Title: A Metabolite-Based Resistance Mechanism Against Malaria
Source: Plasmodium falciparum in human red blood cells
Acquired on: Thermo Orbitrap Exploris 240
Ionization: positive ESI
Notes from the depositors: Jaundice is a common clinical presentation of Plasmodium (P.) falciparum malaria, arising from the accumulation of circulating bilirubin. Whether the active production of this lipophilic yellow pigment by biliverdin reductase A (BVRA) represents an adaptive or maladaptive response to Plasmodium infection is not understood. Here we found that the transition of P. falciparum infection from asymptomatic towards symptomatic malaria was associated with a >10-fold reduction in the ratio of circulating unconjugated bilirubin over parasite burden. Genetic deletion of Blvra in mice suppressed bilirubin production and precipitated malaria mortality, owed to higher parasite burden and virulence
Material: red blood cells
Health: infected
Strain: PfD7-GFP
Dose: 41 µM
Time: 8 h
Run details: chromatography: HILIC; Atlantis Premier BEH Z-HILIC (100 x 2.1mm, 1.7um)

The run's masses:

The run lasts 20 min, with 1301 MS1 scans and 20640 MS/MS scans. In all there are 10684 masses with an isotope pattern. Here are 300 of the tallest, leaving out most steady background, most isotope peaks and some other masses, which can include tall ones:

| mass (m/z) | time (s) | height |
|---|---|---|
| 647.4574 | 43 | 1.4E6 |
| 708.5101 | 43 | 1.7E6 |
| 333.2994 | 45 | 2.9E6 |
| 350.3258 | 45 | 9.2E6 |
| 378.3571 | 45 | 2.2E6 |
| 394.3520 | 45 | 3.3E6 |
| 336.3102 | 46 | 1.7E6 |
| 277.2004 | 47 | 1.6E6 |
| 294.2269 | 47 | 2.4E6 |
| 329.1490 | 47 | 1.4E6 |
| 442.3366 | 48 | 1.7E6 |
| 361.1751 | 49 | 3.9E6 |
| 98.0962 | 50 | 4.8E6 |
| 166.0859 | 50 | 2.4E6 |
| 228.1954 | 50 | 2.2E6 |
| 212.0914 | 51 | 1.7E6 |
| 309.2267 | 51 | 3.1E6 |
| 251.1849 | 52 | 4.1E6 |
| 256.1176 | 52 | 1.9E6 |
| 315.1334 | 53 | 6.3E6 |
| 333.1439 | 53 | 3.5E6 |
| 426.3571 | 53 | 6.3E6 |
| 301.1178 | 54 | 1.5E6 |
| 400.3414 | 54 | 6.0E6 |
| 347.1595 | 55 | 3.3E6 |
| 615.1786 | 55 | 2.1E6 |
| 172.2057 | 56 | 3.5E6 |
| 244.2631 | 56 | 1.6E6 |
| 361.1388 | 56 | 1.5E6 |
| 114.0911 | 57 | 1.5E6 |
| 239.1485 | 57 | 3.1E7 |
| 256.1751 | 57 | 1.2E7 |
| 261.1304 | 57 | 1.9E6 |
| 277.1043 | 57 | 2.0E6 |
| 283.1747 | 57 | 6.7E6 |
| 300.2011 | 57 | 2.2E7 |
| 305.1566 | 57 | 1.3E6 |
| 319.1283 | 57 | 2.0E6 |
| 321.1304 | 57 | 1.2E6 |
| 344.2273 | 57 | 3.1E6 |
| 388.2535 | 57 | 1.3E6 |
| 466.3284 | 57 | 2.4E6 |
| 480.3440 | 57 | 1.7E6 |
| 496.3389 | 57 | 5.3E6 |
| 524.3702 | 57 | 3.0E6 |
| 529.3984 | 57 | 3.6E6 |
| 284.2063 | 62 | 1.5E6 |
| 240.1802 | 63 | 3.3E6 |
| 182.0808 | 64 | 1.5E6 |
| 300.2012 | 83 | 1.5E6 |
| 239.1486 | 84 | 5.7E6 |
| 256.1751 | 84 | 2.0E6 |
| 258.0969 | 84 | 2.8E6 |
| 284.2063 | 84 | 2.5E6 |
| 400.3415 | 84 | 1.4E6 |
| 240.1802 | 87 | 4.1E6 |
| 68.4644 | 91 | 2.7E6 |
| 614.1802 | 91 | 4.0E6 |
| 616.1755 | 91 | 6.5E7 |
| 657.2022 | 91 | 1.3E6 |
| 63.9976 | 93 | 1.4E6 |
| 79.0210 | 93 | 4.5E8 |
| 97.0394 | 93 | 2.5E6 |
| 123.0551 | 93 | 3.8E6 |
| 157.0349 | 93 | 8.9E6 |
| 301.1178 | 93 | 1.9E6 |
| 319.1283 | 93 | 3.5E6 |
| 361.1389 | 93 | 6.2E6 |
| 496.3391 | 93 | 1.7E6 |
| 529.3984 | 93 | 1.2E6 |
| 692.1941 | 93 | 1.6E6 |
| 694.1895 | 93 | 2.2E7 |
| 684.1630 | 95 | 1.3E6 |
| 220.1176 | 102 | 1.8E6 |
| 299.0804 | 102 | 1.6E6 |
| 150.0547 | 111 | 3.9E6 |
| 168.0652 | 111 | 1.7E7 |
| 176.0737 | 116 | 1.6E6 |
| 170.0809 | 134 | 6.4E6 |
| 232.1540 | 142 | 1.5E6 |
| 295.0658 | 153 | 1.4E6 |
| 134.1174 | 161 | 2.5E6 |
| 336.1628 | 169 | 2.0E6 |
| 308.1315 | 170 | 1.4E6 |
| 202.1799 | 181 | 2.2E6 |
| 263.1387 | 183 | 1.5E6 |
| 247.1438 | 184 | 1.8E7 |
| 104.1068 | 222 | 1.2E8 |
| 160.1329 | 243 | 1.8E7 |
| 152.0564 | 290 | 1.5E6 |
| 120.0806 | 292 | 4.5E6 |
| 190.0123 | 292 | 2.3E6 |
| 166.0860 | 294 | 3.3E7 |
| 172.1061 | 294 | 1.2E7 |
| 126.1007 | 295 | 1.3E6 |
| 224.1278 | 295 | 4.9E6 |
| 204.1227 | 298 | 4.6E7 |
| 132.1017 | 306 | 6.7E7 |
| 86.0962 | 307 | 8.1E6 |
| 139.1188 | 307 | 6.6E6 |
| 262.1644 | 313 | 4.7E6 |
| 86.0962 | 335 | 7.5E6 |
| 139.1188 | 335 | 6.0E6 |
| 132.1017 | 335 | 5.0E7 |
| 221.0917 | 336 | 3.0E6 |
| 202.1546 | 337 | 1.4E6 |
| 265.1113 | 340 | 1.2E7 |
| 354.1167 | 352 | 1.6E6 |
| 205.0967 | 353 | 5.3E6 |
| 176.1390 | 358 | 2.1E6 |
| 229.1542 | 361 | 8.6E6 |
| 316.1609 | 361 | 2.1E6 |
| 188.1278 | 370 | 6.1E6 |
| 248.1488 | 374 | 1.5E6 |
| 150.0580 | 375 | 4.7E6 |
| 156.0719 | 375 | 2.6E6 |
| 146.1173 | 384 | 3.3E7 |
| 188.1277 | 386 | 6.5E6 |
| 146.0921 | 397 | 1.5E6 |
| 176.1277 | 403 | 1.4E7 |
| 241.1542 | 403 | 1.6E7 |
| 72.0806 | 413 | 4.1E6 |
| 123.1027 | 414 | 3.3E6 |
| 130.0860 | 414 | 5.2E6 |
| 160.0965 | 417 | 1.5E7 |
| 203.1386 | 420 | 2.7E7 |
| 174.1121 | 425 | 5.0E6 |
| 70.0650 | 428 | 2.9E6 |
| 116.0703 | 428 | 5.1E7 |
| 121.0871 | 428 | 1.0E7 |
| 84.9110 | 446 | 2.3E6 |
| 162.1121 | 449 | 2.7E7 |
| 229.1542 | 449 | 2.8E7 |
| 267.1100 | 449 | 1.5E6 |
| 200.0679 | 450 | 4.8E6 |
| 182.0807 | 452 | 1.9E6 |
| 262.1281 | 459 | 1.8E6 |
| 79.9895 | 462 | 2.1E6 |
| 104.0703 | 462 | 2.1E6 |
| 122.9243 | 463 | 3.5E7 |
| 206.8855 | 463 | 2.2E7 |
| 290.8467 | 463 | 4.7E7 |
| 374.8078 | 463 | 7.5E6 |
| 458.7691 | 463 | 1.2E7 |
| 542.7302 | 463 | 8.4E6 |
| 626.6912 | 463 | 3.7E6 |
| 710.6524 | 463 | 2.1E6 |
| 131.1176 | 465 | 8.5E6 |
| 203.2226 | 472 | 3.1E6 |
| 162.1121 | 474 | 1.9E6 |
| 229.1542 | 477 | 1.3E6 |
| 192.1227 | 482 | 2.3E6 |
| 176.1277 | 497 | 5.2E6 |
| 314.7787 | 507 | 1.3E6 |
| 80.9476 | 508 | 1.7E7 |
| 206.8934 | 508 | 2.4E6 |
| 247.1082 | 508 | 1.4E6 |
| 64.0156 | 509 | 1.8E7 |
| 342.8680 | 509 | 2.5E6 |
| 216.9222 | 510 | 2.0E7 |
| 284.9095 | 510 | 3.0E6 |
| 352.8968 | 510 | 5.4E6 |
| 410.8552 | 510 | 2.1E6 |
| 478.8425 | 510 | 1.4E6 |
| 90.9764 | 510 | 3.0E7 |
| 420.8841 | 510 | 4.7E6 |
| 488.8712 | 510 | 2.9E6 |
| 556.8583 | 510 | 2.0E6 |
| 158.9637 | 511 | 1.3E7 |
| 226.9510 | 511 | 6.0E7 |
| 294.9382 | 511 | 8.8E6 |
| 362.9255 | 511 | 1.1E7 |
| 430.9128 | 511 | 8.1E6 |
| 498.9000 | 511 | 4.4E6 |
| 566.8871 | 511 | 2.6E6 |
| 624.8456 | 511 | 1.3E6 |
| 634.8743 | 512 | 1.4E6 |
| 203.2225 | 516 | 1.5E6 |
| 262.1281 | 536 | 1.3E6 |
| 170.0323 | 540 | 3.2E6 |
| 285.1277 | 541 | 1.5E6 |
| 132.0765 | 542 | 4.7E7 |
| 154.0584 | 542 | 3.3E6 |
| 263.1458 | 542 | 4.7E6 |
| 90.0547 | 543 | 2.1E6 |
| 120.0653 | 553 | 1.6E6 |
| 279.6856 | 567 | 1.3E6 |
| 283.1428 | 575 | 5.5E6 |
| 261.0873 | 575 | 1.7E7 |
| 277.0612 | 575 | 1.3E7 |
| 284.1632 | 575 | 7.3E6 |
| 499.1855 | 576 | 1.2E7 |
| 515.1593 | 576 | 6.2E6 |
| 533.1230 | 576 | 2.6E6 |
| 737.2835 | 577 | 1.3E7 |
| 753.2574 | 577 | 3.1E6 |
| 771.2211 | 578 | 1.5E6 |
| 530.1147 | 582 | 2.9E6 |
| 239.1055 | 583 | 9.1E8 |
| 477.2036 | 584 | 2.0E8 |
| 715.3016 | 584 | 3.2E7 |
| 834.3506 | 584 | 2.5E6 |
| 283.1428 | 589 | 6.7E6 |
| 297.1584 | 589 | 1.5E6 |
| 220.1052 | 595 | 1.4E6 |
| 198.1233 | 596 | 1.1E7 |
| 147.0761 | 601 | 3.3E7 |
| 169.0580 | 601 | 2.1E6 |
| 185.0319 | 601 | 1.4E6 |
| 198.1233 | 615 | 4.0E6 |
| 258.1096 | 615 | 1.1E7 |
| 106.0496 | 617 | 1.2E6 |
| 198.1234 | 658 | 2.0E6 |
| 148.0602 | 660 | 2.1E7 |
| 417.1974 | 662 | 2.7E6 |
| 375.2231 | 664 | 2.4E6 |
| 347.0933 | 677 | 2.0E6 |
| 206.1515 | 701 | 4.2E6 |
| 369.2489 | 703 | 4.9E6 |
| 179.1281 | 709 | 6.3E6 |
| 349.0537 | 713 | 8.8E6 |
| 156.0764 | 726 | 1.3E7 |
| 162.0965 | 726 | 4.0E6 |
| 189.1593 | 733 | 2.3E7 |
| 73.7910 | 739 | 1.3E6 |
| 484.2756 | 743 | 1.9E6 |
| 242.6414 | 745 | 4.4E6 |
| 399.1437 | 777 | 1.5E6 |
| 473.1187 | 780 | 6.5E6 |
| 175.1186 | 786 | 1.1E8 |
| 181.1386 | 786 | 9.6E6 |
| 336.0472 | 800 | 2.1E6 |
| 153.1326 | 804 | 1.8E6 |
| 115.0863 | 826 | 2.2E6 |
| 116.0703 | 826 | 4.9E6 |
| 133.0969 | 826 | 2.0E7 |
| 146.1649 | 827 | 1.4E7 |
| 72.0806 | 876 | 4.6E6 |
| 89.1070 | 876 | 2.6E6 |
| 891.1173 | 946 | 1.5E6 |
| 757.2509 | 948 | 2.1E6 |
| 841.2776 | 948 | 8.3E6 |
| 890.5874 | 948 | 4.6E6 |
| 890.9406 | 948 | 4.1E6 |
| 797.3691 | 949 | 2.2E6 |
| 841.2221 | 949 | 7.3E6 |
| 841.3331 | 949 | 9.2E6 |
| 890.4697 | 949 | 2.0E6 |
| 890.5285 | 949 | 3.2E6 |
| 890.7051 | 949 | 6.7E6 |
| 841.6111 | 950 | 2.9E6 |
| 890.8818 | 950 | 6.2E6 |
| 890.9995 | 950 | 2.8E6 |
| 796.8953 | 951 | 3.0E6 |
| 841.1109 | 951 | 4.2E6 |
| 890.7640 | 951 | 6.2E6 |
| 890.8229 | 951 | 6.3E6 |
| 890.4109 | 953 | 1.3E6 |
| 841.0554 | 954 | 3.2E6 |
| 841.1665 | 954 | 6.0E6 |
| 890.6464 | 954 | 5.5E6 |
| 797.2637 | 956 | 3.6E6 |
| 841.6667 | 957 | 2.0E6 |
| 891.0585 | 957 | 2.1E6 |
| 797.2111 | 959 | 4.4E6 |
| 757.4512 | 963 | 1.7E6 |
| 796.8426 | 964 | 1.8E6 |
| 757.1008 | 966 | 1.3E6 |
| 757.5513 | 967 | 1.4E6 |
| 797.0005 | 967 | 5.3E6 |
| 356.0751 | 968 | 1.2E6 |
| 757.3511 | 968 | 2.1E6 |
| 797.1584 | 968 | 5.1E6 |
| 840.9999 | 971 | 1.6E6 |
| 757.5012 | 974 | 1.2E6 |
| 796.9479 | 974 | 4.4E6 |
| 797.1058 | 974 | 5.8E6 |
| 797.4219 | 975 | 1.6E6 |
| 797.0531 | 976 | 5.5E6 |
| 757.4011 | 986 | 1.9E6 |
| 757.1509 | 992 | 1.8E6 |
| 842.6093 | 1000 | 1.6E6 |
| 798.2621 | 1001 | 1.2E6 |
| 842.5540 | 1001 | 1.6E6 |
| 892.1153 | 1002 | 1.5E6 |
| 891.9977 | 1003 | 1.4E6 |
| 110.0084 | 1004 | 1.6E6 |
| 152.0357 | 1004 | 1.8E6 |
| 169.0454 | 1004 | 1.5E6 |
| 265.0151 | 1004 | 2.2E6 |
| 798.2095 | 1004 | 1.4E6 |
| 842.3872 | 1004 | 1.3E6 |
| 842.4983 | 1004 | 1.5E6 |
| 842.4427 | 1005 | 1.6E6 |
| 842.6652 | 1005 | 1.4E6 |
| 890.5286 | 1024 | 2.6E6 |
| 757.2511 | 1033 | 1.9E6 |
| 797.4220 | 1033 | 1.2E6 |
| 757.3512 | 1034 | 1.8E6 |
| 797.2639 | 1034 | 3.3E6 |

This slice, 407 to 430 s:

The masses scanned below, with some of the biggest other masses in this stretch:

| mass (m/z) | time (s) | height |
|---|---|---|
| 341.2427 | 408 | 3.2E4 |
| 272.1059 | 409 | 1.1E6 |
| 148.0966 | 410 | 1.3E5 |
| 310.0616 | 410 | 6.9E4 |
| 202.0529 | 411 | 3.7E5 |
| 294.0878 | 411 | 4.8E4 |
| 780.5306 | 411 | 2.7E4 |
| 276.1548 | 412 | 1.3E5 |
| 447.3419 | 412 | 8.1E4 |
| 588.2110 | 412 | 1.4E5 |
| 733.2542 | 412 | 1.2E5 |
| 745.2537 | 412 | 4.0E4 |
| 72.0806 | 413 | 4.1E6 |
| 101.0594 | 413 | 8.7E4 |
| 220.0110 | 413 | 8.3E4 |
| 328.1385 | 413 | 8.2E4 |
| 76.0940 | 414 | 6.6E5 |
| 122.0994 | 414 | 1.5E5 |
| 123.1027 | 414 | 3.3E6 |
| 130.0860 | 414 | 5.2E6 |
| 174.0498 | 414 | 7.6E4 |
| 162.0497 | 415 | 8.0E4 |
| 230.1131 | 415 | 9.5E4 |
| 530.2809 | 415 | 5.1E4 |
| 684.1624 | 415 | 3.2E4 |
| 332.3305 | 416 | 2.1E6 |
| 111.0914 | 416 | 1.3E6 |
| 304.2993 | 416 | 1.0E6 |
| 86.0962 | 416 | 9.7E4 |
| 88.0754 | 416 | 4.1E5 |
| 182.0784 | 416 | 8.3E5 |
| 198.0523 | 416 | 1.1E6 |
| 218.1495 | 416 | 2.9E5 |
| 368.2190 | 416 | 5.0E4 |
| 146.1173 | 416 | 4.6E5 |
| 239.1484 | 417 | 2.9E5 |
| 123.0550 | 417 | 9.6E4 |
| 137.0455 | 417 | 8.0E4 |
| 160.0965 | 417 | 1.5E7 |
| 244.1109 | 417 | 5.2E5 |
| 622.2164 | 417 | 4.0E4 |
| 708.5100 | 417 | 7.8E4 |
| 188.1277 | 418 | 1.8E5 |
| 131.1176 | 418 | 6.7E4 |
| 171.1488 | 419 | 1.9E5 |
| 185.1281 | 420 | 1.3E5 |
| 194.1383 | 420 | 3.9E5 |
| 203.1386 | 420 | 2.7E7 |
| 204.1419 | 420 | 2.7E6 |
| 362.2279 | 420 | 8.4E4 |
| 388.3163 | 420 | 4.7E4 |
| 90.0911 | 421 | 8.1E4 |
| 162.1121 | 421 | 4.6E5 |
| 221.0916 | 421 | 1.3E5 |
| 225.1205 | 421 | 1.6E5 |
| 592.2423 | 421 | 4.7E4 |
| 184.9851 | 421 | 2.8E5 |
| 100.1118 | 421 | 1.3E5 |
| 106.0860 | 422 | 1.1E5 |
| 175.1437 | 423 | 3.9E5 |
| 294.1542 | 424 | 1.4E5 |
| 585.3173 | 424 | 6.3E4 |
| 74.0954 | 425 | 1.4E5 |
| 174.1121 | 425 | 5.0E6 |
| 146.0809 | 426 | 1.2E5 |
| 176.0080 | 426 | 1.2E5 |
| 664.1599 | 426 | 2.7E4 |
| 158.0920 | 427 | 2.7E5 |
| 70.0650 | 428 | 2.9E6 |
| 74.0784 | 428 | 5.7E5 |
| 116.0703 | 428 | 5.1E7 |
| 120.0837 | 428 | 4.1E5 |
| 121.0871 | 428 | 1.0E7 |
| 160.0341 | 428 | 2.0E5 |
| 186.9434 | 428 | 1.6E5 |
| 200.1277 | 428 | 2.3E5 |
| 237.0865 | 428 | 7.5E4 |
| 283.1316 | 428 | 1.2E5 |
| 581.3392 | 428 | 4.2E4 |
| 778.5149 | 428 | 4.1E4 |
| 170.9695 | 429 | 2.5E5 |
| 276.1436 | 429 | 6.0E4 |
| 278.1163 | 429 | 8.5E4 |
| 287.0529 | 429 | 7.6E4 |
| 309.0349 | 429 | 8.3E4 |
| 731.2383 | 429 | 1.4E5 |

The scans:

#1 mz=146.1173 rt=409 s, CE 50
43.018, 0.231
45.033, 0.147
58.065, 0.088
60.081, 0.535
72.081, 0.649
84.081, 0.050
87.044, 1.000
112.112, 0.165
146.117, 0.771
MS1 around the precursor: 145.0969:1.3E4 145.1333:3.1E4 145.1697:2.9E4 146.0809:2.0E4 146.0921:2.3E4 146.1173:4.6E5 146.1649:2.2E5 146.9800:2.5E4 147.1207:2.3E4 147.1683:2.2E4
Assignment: The ion is C7H16NO2+.
Peaks:
- 43.018 C2H3O+
- 45.033 C2H5O+
- 58.065 C3H8N+ (C4H8O2 lost)
- 60.081 C3H10N+ (C4H6O2 lost)
- 72.081 C4H10N+ (C3H6O2 lost)
- 84.081 C5H10N+ (C2H6O2 lost)
- 87.044 C4H7O2+ (C3H9N lost)
- 146.117 precursor

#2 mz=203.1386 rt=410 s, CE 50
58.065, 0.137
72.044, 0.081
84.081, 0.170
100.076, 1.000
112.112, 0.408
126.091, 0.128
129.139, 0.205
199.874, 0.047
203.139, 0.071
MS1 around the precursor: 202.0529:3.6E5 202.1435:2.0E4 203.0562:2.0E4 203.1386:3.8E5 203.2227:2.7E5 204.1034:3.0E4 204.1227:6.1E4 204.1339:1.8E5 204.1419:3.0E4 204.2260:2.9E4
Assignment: The ion is C9H19N2O3+. Likely class: Carboxylic acids and derivatives.
Peaks:
- 58.065 C3H8N+
- 72.044 C3H6NO+
- 84.081 C5H10N+
- 100.076 C5H10NO+
- 112.112 C7H14N+ (C2H5NO3 lost)
- 126.091 C7H12NO+ (C2H7NO2 lost)
- 129.139 C7H17N2+ (C2H2O3 lost)
- 203.139 precursor

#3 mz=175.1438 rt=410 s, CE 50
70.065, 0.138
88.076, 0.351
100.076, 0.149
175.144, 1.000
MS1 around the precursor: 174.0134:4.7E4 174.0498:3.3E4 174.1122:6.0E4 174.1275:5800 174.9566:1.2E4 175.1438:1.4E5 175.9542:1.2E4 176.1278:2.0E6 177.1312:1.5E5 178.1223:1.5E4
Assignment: The ion is C8H19N2O2+.
Peaks:
- 70.065 C4H8N+
- 88.076 C4H10NO+ (C4H9NO lost)
- 100.076 C5H10NO+ (C3H9NO lost)
- 175.144 precursor

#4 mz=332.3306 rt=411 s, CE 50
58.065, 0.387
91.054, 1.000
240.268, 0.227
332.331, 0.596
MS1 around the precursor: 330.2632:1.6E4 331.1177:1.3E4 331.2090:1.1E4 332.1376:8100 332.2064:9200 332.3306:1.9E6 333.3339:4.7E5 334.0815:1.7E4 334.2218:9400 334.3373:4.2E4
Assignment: Benzyl-dimethyl-tetradecylammonium, CCCCCCCCCCCCCC[N+](C)(C)Cc1ccccc1 or a close isomer (C23H42N, [M]+). Likely class: Benzene and substituted derivatives.
Peaks:
- 58.065 C3H8N+
- 91.054 C7H7+
- 240.268 C16H34N+ (C7H8 lost)
- 332.331 precursor

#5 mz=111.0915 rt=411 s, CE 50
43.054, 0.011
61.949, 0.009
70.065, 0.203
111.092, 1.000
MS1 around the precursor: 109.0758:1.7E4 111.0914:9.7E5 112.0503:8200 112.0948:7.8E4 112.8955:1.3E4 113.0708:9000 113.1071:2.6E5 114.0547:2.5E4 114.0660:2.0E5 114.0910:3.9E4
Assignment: The ion is C6H11N2+.
Peaks:
- 43.054 C3H7+ (C3H4N2 lost)
- 70.065 C4H8N+ (C2H3N lost)
- 111.092 precursor

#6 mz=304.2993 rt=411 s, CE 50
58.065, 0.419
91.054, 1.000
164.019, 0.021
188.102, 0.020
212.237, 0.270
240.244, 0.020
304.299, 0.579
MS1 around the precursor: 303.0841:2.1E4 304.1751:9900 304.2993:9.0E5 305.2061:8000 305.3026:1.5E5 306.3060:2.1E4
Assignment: The ion is C21H38N+.
Peaks:
- 58.065 C3H8N+
- 91.054 C7H7+
- 212.237 C14H30N+ (C7H8 lost)
- 304.299 precursor

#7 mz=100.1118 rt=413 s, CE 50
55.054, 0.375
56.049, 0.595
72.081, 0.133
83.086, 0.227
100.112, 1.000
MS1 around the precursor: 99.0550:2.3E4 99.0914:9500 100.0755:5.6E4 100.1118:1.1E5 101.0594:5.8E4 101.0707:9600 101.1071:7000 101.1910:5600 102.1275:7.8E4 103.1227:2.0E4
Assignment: [M+H]+ of C6H13N; best candidate, uncertain: Cyclohexylamine, NC1CCCCC1. Likely class: Organonitrogen compounds.
Peaks:
- 55.054 C4H7+ (C2H7N lost)
- 56.049 C3H6N+ (C3H8 lost)
- 72.081 C4H10N+ (C2H4 lost)
- 83.086 C6H11+ (NH3 lost)
- 100.112 precursor
Structure candidates for C6H13N [M+H]+, most likely first:
- Cyclohexylamine, NC1CCCCC1: 0.59
- not listed: 0.41

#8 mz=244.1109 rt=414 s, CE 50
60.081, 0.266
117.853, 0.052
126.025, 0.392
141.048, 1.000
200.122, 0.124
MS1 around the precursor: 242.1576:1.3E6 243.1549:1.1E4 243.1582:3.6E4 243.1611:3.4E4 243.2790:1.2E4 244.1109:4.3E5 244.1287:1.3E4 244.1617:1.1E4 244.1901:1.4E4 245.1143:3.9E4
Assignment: [M+H]+ of C10H17N3O2S, probably S-methyl-ergothioneine, CSc1ncc(CC(C(=O)[O-])[N+](C)(C)C)[nH]1. Likely class: Carboxylic acids and derivatives.
Peaks:
- 60.081 C3H10N+ protonated trimethylamine
- 126.025 C5H6N2S+•
- 141.048 C6H9N2S+
- 200.122 C9H18N3S+ (CO2 lost)
Structure candidates for C10H17N3O2S [M+H]+, most likely first:
- S-methyl-ergothioneine, CSc1ncc(CC(C(=O)[O-])[N+](C)(C)C)[nH]1: 0.81
- not listed: 0.19

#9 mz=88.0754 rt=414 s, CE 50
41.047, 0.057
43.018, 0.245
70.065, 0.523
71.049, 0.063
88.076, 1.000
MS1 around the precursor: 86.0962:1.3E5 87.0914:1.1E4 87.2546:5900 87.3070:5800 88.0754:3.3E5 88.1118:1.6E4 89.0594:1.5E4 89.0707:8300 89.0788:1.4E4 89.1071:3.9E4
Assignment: The ion is C4H10NO+. May be an in-source fragment.
Peaks:
- 43.018 C2H3O+ (C2H7N lost)
- 70.065 C4H8N+ (H2O lost)
- 71.049 C4H7O+ (NH3 lost)
- 88.076 precursor

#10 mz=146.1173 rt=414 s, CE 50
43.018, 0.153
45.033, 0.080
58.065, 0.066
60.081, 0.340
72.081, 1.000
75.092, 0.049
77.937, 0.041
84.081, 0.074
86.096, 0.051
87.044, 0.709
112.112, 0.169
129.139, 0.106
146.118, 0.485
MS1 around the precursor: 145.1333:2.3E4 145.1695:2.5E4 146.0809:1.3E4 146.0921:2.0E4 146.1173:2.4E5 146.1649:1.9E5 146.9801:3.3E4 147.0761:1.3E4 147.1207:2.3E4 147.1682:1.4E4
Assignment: The ion is C7H16NO2+.
Peaks:
- 43.018 C2H3O+
- 45.033 C2H5O+
- 58.065 C3H8N+ (C4H8O2 lost)
- 60.081 C3H10N+ (C4H6O2 lost)
- 72.081 C4H10N+ (C3H6O2 lost)
- 84.081 C5H10N+ (C2H6O2 lost)
- 86.096 C5H12N+ (C2H4O2 lost)
- 87.044 C4H7O2+ (C3H9N lost)
- 146.118 precursor

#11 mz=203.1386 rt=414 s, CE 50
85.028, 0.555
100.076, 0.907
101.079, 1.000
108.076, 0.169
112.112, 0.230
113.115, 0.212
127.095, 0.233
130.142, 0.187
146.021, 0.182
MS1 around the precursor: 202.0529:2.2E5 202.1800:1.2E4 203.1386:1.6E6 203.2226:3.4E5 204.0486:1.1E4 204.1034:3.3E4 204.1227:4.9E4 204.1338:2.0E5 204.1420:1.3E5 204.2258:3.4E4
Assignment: The ion is C9H19N2O3+. A better scan would help confirm this. Some main peaks are unassigned, so the spectrum may be mixed.

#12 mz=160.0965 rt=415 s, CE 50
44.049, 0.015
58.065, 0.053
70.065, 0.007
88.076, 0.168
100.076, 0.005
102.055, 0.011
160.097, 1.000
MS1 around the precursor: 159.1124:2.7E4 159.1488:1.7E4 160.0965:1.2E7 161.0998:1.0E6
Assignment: The ion is C7H14NO3+.
Peaks:
- 44.049 C2H6N+
- 58.065 C3H8N+
- 88.076 C4H10NO+ (C3H4O2 lost)
- 102.055 C4H8NO2+ (C3H6O lost)
- 160.097 precursor

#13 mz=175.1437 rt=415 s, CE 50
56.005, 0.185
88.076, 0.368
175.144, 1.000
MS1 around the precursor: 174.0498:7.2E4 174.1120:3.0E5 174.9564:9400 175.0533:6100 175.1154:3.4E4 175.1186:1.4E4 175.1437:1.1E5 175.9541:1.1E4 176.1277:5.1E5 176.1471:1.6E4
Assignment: The ion is C8H19N2O2+. A better scan would help confirm this.
Peaks:
- 88.076 C4H10NO+ (C4H9NO lost)
- 175.144 precursor

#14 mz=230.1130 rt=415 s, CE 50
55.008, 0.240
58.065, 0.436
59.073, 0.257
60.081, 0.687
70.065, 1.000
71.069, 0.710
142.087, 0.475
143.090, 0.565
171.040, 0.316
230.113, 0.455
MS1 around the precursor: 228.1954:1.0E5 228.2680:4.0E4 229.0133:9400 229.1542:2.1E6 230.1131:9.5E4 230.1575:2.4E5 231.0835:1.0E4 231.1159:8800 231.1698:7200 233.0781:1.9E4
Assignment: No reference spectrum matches. No confident formula. Losses from the precursor: C3H9N to 171.040. Fragments with one fitting formula: 171.040 C6H7N2O4+, 142.087 C7H12NO2+, 70.065 C4H8N+, 60.081 C3H10N+, 58.065 C3H8N+. Possible markers: 70.065 (proline immonium). The spectrum may be mixed.

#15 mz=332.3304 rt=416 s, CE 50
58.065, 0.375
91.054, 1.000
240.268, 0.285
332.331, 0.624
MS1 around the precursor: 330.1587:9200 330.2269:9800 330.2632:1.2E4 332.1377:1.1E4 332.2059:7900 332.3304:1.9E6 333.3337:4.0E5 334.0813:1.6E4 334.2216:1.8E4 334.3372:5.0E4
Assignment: Benzyl-dimethyl-tetradecylammonium, CCCCCCCCCCCCCC[N+](C)(C)Cc1ccccc1 or a close isomer (C23H42N, [M]+).
Peaks:
- 58.065 C3H8N+
- 91.054 C7H7+
- 240.268 C16H34N+ (C7H8 lost)
- 332.331 precursor

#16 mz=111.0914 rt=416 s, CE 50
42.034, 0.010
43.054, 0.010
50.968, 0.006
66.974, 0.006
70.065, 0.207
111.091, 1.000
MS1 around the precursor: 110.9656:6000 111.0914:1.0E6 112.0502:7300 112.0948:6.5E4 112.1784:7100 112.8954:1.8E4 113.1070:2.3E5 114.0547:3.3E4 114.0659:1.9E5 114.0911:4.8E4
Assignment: The ion is C6H11N2+.
Peaks:
- 42.034 C2H4N+ (C4H7N lost)
- 43.054 C3H7+ (C3H4N2 lost)
- 70.065 C4H8N+ (C2H3N lost)
- 111.091 precursor

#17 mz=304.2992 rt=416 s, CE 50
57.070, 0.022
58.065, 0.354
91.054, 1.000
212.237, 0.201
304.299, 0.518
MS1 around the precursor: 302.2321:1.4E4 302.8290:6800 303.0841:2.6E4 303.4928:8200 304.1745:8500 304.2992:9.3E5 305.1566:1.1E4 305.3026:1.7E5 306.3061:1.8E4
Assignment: The ion is C21H38N+. Likely class: Benzene and substituted derivatives.
Peaks:
- 58.065 C3H8N+
- 91.054 C7H7+
- 212.237 C14H30N+ (C7H8 lost)
- 304.299 precursor

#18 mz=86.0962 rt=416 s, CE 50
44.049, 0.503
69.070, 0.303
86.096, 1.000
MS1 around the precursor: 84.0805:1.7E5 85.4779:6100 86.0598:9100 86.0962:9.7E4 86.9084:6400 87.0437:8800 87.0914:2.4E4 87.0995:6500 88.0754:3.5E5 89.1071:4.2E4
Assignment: The ion is C5H12N+. May be an in-source fragment.
Peaks:
- 44.049 C2H6N+ (C3H6 lost)
- 69.070 C5H9+ (NH3 lost)
- 86.096 precursor

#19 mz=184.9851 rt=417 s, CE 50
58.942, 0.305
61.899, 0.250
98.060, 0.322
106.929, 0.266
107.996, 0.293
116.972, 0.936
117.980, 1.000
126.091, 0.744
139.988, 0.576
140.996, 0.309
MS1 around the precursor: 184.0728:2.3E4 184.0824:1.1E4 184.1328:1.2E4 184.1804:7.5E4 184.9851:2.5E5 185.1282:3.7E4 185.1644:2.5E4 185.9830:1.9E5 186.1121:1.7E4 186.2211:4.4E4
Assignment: Likely inorganic or metal-containing ion. A better scan would help confirm this.

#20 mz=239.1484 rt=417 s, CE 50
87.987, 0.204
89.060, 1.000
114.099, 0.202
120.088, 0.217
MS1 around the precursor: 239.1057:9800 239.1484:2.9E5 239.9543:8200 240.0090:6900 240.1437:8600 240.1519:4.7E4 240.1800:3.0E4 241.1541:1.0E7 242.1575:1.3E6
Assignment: [M+H]+ of C10H22O6; best candidate, uncertain: pentaethylene glycol, OCCOCCOCCOCCOCCO.
Peaks:
- 89.060 C4H9O2+
Structure candidates for C10H22O6 [M+H]+, most likely first:
- pentaethylene glycol, OCCOCCOCCOCCOCCO: 0.52
- not listed: 0.48

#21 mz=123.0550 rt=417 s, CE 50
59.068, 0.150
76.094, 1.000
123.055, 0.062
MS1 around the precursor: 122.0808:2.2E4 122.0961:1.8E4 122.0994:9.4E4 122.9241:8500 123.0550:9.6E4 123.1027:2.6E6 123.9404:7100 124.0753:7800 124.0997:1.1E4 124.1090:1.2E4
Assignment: Best ion formula, uncertain: C6H7N2O+. Some main peaks are unassigned, so the spectrum may be mixed. The spectrum may be mixed.

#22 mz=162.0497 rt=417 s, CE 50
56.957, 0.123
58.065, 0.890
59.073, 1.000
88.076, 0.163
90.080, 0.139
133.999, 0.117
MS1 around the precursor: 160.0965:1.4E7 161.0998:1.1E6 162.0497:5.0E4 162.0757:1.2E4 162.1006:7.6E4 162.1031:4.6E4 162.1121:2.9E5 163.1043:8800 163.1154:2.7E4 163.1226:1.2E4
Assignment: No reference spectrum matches. No confident formula. The spectrum may be mixed.

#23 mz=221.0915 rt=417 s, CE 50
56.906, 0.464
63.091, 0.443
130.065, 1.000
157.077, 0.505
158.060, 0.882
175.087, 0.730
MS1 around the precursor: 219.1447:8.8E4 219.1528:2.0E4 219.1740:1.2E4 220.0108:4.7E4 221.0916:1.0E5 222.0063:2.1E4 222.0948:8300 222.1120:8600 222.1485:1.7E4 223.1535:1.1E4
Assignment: Ion C11H13N2O3+, likely [M+H]+ of C11H12N2O3; structure open.
Peaks:
- 130.065 C9H8N+ (C2H5NO3 lost)
- 157.077 C10H9N2+ (CH2O2 + H2O lost)
- 158.060 C10H8NO+ (CH5NO2 lost)
- 175.087 C10H11N2O+ (CH2O2 lost)
Structure candidates for C11H12N2O3 [M+H]+, most likely first:
- Oxindolylalanine, NC(CC1C(=O)Nc2ccccc21)C(=O)O: 0.46
- O=CC1CC2(O)c3ccccc3NC2(O)N1: 0.11
- 5-hydroxy-l-tryptophan, NC(Cc1c[nH]c2ccc(O)cc12)C(=O)O: 0.04
- O=C(O)C1CC2(O)c3ccccc3NC2N1: 0.03
- not listed: 0.36

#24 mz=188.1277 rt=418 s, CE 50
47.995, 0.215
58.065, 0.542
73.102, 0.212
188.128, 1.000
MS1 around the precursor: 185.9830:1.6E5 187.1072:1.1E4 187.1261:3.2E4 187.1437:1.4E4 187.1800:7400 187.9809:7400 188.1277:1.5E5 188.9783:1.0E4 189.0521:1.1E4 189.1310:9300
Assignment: Ion C9H18NO3+, likely [M+H]+ of C9H17NO3; structure open.
Peaks:
- 58.065 C3H8N+
- 73.102 C5H13+
- 188.128 precursor

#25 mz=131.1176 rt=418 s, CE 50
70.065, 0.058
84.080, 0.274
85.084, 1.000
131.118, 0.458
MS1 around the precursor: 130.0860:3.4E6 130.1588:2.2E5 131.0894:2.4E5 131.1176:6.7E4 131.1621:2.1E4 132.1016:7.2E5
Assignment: Ion C6H15N2O+, likely [M+H]+ of C6H14N2O; structure open. The spectrum may be mixed.

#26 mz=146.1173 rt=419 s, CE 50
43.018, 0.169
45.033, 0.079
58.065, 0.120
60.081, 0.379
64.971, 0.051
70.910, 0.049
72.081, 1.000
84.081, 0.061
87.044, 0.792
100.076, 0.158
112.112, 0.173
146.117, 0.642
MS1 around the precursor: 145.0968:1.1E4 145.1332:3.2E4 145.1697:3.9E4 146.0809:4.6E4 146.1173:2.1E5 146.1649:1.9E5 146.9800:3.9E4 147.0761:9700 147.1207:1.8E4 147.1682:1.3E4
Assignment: The ion is C7H16NO2+.
Peaks:
- 43.018 C2H3O+
- 45.033 C2H5O+
- 58.065 C3H8N+ (C4H8O2 lost)
- 60.081 C3H10N+ (C4H6O2 lost)
- 72.081 C4H10N+ (C3H6O2 lost)
- 84.081 C5H10N+ (C2H6O2 lost)
- 87.044 C4H7O2+ (C3H9N lost)
- 100.076 C5H10NO+ (C2H6O lost)
- 146.117 precursor
Structure candidates for C7H16NO2 [M]+, most likely first:
- 1-carboxypropan-2-yl(trimethyl)azanium, CC(CC(=O)O)[N+](C)(C)C: 0.26
- 2-carboxypropyl(trimethyl)azanium, CC(C[N+](C)(C)C)C(=O)O: 0.05
- Deoxycarnitine, C[N+](C)(C)CCCC(=O)O: 0.05
- (2-hydroxy-3-oxobutyl)-trimethylazanium, CC(=O)C(O)C[N+](C)(C)C: 0.04
- 1-acetyloxyethyl(trimethyl)azanium, CC(=O)OC(C)[N+](C)(C)C: 0.04
- not listed: 0.56

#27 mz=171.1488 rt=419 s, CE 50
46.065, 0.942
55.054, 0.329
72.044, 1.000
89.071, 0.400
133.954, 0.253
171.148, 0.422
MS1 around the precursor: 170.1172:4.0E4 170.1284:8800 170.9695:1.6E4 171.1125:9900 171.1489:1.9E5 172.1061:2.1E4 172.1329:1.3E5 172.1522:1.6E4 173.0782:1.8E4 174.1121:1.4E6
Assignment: Ion C9H19N2O+, likely [M+H]+ of C9H18N2O; structure open.
Peaks:
- 46.065 C2H8N+
- 55.054 C4H7+
- 72.044 C3H6NO+ (C6H13N lost)
- 89.071 C3H9N2O+ (C6H10 lost)
- 171.148 precursor
Structure candidates for C9H18N2O [M+H]+, most likely first:
- 3-Cyclohexyl-1,1-dimethylurea, CN(C)C(=O)NC1CCCCC1: 0.31
- not listed: 0.69

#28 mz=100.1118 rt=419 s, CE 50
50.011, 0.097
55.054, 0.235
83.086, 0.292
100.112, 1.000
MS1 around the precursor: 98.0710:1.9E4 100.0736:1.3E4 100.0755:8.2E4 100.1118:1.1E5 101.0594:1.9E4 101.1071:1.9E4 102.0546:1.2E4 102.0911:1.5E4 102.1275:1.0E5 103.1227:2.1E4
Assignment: The ion is C6H14N+.
Peaks:
- 55.054 C4H7+ (C2H7N lost)
- 83.086 C6H11+ (NH3 lost)
- 100.112 precursor

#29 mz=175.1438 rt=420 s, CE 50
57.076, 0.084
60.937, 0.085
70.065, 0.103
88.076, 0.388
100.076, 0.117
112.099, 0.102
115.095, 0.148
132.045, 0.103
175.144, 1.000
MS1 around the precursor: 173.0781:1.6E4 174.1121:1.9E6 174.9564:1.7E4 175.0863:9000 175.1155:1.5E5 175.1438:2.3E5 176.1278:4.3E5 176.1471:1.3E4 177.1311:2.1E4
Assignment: The ion is C8H19N2O2+.
Peaks:
- 70.065 C4H8N+
- 88.076 C4H10NO+ (C4H9NO lost)
- 100.076 C5H10NO+ (C3H9NO lost)
- 175.144 precursor

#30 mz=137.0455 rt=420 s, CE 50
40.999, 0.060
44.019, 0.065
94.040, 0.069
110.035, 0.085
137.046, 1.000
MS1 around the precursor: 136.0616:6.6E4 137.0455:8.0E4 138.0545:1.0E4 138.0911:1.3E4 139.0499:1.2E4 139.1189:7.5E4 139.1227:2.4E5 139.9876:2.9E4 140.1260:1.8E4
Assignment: Ion C5H5N4O+, likely [M+H]+ of C5H4N4O; structure open.
Peaks:
- 94.040 C4H4N3+ (HNCO lost)
- 110.035 C4H4N3O+ (HCN lost)
- 137.046 precursor
Structure candidates for C5H4N4O [M+H]+, most likely first:
- Allopurinol, Oc1ncnc2n[nH]cc12: 0.43
- Hypoxanthine, Oc1ncnc2nc[nH]c12: 0.04
- not listed: 0.53

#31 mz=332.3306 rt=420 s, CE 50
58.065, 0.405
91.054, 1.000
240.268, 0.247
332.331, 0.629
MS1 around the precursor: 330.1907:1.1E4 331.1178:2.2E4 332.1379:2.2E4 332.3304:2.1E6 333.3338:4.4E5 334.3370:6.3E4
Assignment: Benzyl-dimethyl-tetradecylammonium, CCCCCCCCCCCCCC[N+](C)(C)Cc1ccccc1 or a close isomer (C23H42N, [M]+). Likely class: Benzene and substituted derivatives.
Peaks:
- 58.065 C3H8N+
- 91.054 C7H7+
- 240.268 C16H34N+ (C7H8 lost)
- 332.331 precursor

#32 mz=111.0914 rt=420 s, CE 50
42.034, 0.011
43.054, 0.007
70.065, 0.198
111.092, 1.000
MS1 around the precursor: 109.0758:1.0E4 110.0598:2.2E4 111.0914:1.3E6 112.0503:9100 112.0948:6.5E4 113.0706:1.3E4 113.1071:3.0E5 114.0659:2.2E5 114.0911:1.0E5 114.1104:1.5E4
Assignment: The ion is C6H11N2+.
Peaks:
- 42.034 C2H4N+ (C4H7N lost)
- 70.065 C4H8N+ (C2H3N lost)
- 111.092 precursor

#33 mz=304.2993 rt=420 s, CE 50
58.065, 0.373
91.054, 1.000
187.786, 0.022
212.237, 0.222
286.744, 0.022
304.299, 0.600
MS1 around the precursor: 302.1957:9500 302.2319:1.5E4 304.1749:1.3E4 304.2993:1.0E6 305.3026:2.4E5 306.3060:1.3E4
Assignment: The ion is C21H38N+.
Peaks:
- 58.065 C3H8N+
- 91.054 C7H7+
- 212.237 C14H30N+ (C7H8 lost)
- 304.299 precursor

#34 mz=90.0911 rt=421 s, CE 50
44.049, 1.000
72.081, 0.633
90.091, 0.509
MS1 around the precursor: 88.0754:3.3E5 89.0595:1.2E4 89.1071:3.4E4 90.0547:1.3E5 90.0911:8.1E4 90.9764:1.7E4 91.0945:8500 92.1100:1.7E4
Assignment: Ion C4H12NO+, likely [M+H]+ of C4H11NO; structure open.
Peaks:
- 44.049 C2H6N+ (C2H6O lost)
- 72.081 C4H10N+ (H2O lost)
- 90.091 precursor
Structure candidates for C4H11NO [M+H]+, most likely first:
- 2-(ethylamino)ethanol, CCNCCO: 0.27
- Dimethylethanolamine, CN(C)CCO: 0.25
- 3-(methylamino)propan-1-ol, CNCCCO: 0.05
- not listed: 0.43

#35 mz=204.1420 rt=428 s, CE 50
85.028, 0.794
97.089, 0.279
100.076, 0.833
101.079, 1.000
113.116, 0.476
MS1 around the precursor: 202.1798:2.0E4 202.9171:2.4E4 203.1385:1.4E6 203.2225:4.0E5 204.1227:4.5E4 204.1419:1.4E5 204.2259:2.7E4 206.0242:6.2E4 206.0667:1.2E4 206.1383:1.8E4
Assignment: The ion is C9H19N2O3+. The selected precursor is its M+1 isotope peak.

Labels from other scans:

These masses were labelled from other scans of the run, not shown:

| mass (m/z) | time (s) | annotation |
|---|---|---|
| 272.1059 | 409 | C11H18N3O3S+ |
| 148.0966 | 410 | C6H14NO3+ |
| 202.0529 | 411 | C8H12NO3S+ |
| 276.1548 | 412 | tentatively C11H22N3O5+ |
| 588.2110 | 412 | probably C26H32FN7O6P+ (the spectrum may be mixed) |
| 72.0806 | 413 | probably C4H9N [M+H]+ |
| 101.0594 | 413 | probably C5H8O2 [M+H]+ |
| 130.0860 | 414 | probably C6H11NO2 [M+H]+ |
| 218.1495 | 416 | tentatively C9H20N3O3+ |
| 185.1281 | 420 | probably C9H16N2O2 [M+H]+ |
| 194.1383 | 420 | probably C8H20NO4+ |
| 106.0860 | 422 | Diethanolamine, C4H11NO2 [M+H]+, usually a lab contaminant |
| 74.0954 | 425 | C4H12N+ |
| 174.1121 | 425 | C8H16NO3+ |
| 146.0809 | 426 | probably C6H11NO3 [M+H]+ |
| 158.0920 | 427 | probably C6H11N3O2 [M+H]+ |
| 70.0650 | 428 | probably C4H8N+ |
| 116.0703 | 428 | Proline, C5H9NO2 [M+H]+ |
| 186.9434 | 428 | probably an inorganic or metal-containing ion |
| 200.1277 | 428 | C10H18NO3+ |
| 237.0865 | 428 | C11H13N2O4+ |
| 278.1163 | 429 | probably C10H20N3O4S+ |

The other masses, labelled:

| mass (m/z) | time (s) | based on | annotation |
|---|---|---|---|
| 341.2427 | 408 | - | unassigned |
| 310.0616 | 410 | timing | probably [M+K]+ of the molecule that gives 272.1059 (C11H17N3O3S) |
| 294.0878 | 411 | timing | probably [M+Na]+ of the molecule that gives 272.1059 (C11H17N3O3S) |
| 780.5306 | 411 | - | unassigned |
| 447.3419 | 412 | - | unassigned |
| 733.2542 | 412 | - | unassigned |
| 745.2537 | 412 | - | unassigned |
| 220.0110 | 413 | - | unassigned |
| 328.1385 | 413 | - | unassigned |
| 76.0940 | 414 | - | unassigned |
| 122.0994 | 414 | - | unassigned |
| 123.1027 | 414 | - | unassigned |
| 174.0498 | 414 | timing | probably [M+2Na-H]+ of the molecule that gives 130.0860 (C6H11NO2) |
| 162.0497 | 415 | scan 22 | unassigned |
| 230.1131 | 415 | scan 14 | unassigned |
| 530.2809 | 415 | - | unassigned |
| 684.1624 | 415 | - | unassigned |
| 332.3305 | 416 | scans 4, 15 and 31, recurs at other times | Benzyl-dimethyl-tetradecylammonium or an isomer, C23H42N [M]+, usually a lab contaminant (perhaps background, or a peak's tail) |
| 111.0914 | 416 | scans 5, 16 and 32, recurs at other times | C6H11N2+ (perhaps background, or a peak's tail) |
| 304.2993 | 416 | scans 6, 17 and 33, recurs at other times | C21H38N+ (perhaps background, or a peak's tail) |
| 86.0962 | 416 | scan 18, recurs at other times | C5H12N+ (perhaps background, or a peak's tail) |
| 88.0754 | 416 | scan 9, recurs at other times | C4H10NO+ (perhaps background, or a peak's tail) |
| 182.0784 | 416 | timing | probably [M+Na]+ of the molecule that gives 160.0965 (C7H13NO3) |
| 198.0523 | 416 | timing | probably [M+K]+ of the molecule that gives 160.0965 (C7H13NO3) |
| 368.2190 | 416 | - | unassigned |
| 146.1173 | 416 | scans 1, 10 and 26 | C7H16NO2+ |
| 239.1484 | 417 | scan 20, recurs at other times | tentatively pentaethylene glycol, C10H22O6 [M+H]+, usually a lab contaminant (perhaps background, or a peak's tail) |
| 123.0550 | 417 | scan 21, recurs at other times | tentatively C6H7N2O+ (the spectrum may be mixed) (perhaps background, or a peak's tail) |
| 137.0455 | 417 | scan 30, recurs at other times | probably C5H4N4O [M+H]+ (perhaps background, or a peak's tail) |
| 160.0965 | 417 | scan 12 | C7H14NO3+, which with 182.0784 and 198.0523 fits [M+H]+ of C7H13NO3 |
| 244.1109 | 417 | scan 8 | likely S-methyl-ergothioneine, C10H17N3O2S [M+H]+ |
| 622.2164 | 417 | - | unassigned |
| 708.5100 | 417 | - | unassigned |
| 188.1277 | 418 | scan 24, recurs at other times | probably C9H17NO3 [M+H]+ (perhaps background, or a peak's tail) |
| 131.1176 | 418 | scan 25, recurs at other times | probably C6H14N2O [M+H]+ (the spectrum may be mixed) (perhaps background, or a peak's tail) |
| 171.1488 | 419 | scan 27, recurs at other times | probably C9H18N2O [M+H]+ (perhaps background, or a peak's tail) |
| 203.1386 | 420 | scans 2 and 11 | C9H19N2O3+ |
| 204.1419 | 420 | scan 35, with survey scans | probably an isotope peak of 203.1386 |
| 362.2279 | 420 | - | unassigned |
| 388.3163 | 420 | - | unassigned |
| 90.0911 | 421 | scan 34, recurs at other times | probably C4H11NO [M+H]+ (perhaps background, or a peak's tail) |
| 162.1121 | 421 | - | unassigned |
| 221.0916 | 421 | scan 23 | probably C11H12N2O3 [M+H]+ |
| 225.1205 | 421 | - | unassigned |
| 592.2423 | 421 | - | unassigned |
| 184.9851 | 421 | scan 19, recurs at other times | probably an inorganic or metal-containing ion (perhaps background, or a peak's tail) |
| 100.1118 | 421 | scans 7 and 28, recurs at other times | tentatively Cyclohexylamine, C6H13N [M+H]+, usually a lab contaminant (perhaps background, or a peak's tail) |
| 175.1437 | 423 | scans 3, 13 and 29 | C8H19N2O2+ |
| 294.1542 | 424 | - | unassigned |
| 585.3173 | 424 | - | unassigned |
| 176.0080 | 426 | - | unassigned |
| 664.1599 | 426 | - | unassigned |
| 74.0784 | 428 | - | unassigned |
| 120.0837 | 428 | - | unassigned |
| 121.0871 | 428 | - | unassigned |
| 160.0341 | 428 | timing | probably [M+2Na-H]+ of the molecule that gives 116.0703 (Proline) |
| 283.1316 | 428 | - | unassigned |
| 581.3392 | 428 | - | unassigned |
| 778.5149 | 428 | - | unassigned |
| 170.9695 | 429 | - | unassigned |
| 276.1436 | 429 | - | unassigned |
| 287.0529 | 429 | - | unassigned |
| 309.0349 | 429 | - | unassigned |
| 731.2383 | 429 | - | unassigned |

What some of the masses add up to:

- At 409 s, 3 masses probably come from one molecule, C11H17N3O3S: 272.1059 [M+H]+, 294.0878 [M+Na]+ and 310.0616 [M+K]+.
- At 414 s, 2 masses probably come from one molecule, C6H11NO2: 130.0860 [M+H]+ and 174.0498 [M+2Na-H]+.
- At 417 s, 3 masses probably come from one molecule, C7H13NO3: 160.0965 [M+H]+, 182.0784 [M+Na]+ and 198.0523 [M+K]+.
- At 428 s, 2 masses probably come from one molecule, Proline (C5H9NO2): 116.0703 [M+H]+ and 160.0341 [M+2Na-H]+.